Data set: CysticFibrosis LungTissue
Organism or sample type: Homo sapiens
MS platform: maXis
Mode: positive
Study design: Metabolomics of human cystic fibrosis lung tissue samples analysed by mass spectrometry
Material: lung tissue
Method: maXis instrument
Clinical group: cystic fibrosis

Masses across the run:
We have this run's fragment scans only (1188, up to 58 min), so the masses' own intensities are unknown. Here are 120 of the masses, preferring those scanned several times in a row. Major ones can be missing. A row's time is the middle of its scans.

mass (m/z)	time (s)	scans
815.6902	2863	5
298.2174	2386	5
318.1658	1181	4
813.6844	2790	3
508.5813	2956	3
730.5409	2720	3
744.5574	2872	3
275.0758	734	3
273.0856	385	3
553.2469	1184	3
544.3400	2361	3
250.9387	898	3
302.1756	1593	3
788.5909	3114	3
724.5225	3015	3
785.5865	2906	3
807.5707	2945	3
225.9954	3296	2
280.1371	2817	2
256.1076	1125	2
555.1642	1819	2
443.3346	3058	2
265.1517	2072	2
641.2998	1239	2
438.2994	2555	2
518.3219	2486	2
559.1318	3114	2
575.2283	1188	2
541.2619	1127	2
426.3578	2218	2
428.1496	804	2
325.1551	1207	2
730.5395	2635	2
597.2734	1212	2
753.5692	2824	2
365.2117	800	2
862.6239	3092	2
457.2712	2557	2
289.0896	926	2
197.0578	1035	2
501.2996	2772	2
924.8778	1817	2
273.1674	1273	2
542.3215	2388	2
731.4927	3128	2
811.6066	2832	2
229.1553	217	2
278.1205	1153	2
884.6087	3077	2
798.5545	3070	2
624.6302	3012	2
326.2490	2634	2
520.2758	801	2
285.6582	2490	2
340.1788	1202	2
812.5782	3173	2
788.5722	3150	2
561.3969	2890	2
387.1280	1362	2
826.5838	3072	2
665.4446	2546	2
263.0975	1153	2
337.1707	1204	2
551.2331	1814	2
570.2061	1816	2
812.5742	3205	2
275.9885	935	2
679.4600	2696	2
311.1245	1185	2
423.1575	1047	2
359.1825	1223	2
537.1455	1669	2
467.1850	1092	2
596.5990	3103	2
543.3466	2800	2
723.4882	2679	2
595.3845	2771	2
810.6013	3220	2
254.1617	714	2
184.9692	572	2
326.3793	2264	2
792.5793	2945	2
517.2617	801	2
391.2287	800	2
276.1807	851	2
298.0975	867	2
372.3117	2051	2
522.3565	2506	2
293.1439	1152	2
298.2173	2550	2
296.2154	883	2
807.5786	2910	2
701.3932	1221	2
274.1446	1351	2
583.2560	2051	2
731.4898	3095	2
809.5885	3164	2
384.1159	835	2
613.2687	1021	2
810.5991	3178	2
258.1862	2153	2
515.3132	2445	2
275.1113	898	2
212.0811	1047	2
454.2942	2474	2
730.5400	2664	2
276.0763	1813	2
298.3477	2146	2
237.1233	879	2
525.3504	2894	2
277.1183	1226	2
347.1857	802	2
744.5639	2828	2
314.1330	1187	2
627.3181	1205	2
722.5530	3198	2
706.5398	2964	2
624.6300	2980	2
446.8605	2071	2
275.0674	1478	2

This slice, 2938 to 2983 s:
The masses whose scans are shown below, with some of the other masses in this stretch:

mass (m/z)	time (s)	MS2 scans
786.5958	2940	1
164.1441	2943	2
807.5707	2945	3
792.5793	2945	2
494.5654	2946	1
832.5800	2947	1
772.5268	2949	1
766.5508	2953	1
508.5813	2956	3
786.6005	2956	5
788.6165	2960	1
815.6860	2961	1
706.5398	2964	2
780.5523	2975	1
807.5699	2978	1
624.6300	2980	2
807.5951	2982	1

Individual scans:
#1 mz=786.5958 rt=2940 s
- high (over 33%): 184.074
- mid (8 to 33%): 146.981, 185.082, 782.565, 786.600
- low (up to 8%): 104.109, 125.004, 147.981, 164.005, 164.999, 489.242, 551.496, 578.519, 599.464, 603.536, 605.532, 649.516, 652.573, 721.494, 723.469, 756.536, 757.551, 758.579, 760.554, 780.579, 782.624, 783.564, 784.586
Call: Ion formula probably C44H85NO8P+. Class: Glycerophospholipids.
Assigned peaks:
  184.074 C5H15NO4P+
  185.082 C9H13O4+
  603.536 C39H71O4+
  786.600 C44H85NO8P+ (precursor)

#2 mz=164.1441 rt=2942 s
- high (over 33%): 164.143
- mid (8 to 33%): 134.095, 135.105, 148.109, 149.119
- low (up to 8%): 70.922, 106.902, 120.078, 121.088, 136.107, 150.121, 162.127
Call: C11H18N+; most likely C11H17N as [M+H]+. No structure assigned.
Assigned peaks:
  134.095 C9H12N+ (loss of C2H6)
  164.143 C11H18N+ (precursor)

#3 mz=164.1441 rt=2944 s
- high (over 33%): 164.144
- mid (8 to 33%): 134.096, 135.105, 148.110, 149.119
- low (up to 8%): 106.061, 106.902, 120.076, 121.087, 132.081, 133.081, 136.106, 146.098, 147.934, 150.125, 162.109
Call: C11H18N+; most likely C11H17N as [M+H]+. No structure assigned.
Assigned peaks:
  134.096 C9H12N+ (loss of C2H6)
  148.110 C10H14N+ (loss of CH4)
  164.144 C11H18N+ (precursor)

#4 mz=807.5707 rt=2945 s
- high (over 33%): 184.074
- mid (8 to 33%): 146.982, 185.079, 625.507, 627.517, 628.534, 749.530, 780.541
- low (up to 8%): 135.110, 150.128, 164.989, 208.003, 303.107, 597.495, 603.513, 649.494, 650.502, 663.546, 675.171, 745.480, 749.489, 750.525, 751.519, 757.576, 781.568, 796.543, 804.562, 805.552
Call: Ion formula probably C45H80N2O8P+. This scan alone may not settle the call.
Assigned peaks:
  150.128 C10H16N+
  628.534 C40H70NO4+
  749.489 C41H70N2O8P+ (loss of C4H10)
  749.530 C42H74N2O7P+ (loss of C3H6O)

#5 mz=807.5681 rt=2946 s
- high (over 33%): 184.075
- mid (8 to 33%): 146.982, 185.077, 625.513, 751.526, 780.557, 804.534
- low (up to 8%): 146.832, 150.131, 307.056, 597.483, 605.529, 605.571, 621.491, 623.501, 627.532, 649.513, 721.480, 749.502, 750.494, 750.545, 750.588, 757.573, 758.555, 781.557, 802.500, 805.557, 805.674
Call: Ion formula probably C45H80N2O8P+.
Assigned peaks:
  721.480 C41H70O8P+ (loss of C4H10N2)
  750.545 C43H77NO7P+ (loss of C2H3NO)
  780.557 C44H79NO8P+ (loss of HCN)
  781.557 C43H78N2O8P+ (loss of C2H2)

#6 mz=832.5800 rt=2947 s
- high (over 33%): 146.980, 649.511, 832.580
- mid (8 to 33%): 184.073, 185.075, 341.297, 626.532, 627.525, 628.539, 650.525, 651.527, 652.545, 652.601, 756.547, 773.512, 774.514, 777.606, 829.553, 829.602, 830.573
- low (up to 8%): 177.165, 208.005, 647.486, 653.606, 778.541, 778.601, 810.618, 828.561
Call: Ion formula probably C46H84NNaO8P+. Class: Glycerophospholipids.
Assigned peaks:
  177.165 C13H21+
  773.512 C43H75NaO8P+ (loss of C3H9N)
  774.514 C42H74NNaO8P+ (loss of C4H10)

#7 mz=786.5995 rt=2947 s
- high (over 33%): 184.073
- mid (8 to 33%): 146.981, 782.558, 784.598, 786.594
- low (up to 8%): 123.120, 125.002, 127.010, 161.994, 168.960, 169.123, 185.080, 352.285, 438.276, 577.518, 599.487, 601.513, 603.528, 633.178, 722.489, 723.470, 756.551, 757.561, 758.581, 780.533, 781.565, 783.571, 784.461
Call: Composition C44H85NO8P+; not identified further. Class: Glycerophospholipids.
Assigned peaks:
  125.002 C2H6O4P+
  184.073 C5H15NO4P+
  185.080 C9H13O4+
  352.285 C21H38NO3+
  756.551 C42H79NO8P+ (loss of C2H6)
  786.594 C44H85NO8P+ (precursor)

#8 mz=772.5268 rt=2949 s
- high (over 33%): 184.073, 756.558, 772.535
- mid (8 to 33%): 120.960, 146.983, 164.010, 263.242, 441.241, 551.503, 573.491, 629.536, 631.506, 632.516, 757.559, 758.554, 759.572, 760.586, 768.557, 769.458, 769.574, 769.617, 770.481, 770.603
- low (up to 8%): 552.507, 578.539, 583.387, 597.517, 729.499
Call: Ion formula probably C45H75NO7P+.

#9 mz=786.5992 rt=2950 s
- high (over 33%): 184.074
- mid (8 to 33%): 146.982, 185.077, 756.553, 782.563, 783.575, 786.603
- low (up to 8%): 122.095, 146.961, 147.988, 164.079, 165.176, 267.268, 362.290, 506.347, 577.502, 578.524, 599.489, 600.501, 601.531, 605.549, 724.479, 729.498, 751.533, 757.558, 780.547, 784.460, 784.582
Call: Composition C44H85NO8P+; not identified further. Class: Glycerophospholipids.
Assigned peaks:
  267.268 C18H35O+
  362.290 C19H40NO5+
  578.524 C33H73NO4P+
  756.553 C42H79NO8P+ (loss of C2H6)
  786.603 C44H85NO8P+ (precursor)

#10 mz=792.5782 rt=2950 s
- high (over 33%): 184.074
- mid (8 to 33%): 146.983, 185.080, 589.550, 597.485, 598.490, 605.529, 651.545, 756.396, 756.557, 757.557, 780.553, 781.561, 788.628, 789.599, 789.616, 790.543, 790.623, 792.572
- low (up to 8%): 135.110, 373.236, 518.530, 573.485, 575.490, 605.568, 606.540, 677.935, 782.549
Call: Ion formula probably C42H83NO10P+.
Assigned peaks:
  146.983 C4H4O4P+
  518.530 C35H68NO+
  575.490 C33H67O7+
  605.568 C36H78O4P+
  756.557 C42H79NO8P+ (loss of 2 H2O)
  792.572 C42H83NO10P+ (precursor)

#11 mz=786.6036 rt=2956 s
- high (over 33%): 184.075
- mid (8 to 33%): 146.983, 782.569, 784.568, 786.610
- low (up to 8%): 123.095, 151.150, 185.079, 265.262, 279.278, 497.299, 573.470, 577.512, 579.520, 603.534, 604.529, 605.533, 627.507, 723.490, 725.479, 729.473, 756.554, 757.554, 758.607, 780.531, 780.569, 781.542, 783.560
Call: Composition C44H85NO8P+; not identified further. Class: Glycerophospholipids.
Assigned peaks:
  146.983 C4H4O4P+
  758.607 C43H85NO7P+ (loss of CO)
  786.610 C44H85NO8P+ (precursor)

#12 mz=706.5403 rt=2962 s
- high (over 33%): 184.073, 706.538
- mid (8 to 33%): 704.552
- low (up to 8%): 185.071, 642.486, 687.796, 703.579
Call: [M+H]+ of PC 30:0, C38H76NO8P.
Assigned peaks:
  184.073 C5H15NO4P+
  706.538 C38H77NO8P+ (precursor)

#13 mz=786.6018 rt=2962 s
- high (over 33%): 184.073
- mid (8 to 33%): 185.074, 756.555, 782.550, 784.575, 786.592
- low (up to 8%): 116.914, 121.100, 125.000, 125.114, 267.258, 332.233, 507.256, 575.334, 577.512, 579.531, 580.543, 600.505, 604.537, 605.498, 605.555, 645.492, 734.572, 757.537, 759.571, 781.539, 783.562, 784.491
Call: Composition C44H85NO8P+; not identified further. Class: Glycerophospholipids.
Assigned peaks:
  184.073 C5H15NO4P+
  600.505 C35H71NO4P+
  605.555 C39H73O4+
  734.572 C40H81NO8P+ (loss of C4H4)
  756.555 C42H79NO8P+ (loss of C2H6)

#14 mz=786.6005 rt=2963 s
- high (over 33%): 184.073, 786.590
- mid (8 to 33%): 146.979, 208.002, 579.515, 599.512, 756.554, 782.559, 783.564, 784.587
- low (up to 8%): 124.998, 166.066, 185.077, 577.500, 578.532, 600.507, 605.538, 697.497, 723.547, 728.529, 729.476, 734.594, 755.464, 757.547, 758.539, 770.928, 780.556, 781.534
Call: Composition C44H85NO8P+; not identified further. Class: Glycerophospholipids.
Assigned peaks:
  124.998 C2H6O4P+
  166.066 C12H8N+
  184.073 C5H15NO4P+
  579.515 C33H72O5P+
  600.507 C35H71NO4P+
  728.529 C40H75NO8P+ (loss of C4H10)
  756.554 C42H79NO8P+ (loss of C2H6)

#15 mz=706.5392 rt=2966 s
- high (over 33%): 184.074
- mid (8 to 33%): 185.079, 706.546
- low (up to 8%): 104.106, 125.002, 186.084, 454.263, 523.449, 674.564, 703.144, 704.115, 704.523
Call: Probably PC 30:0, C38H76NO8P, as [M+H]+.

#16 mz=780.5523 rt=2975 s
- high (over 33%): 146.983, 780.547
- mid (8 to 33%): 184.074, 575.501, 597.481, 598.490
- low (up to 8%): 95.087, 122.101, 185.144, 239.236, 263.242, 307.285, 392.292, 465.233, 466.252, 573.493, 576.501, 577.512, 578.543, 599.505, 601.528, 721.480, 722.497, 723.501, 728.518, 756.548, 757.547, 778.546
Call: Probably PC 36:5, C44H78NO8P, as [M+H]+.
Assigned peaks:
  95.087 C7H11+
  146.983 C4H4O4P+
  184.074 C5H15NO4P+
  239.236 C16H31O+
  466.252 C21H41NO8P+
  573.493 C37H65O4+
  576.501 C36H66NO4+
  599.505 C39H67O4+
  721.480 C41H70O8P+ (loss of C3H9N)
  723.501 C41H72O8P+ (loss of C3H7N)
  728.518 C40H75NO8P+ (loss of C4H4)
  780.547 C44H79NO8P+ (precursor)

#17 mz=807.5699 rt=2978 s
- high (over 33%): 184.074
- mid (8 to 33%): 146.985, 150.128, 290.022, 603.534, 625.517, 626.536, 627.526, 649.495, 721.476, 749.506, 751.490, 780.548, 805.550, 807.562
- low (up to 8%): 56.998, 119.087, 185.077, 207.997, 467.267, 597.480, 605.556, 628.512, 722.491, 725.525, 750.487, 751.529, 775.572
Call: Ion formula probably C45H80N2O8P+.
Assigned peaks:
  56.998 C2HO2+
  119.087 C9H11+
  146.985 C4H4O4P+
  150.128 C10H16N+
  721.476 C41H70O8P+ (loss of C4H10N2)
  722.491 C44H69NO5P+
  749.506 C43H74O8P+ (loss of C2H6N2)
  751.529 C43H76O8P+ (loss of C2H4N2)
  780.548 C44H79NO8P+ (loss of HCN)
  807.562 C45H80N2O8P+ (precursor)

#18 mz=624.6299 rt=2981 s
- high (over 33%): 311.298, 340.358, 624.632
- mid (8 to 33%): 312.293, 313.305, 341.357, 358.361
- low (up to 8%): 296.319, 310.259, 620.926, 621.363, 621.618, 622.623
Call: [M+H]+ of C40H81NO3; a weak lead is 2-[2-hydroxyethyl(octadecyl)amino]ethyl octadecanoate, CCCCCCCCCCCCCCCCCCN(CCO)CCOC(=O)CCCCCCCCCCCCCCCCC or something close to it. Class: Fatty Acyls.
Assigned peaks:
  311.298 C20H39O2+
  312.293 C19H38NO2+
  340.358 C22H46NO+
  624.632 C40H82NO3+ (precursor)

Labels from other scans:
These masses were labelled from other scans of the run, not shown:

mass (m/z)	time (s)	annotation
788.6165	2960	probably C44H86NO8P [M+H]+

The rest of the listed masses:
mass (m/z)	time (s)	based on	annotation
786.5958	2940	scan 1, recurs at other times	tentatively C44H85NO8P+ (perhaps background, or a peak's tail)
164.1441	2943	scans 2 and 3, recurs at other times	probably C11H17N [M+H]+ (perhaps background, or a peak's tail)
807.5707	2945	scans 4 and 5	tentatively C45H80N2O8P+
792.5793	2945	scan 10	tentatively C42H83NO10P+
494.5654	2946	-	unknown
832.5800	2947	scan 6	tentatively C46H84NNaO8P+
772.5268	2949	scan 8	tentatively C45H75NO7P+
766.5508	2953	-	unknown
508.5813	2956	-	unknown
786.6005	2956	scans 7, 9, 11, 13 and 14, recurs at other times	C44H85NO8P+ (perhaps background, or a peak's tail)
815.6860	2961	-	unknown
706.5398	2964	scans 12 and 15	PC 30:0, C38H76NO8P [M+H]+
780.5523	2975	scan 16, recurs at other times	likely PC 36:5, C44H78NO8P [M+H]+ (perhaps background, or a peak's tail)
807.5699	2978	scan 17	tentatively C45H80N2O8P+
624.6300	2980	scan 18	tentatively 2-[2-hydroxyethyl(octadecyl)amino]ethyl octadecanoate or an isomer, C40H81NO3 [M+H]+, usually a lab contaminant
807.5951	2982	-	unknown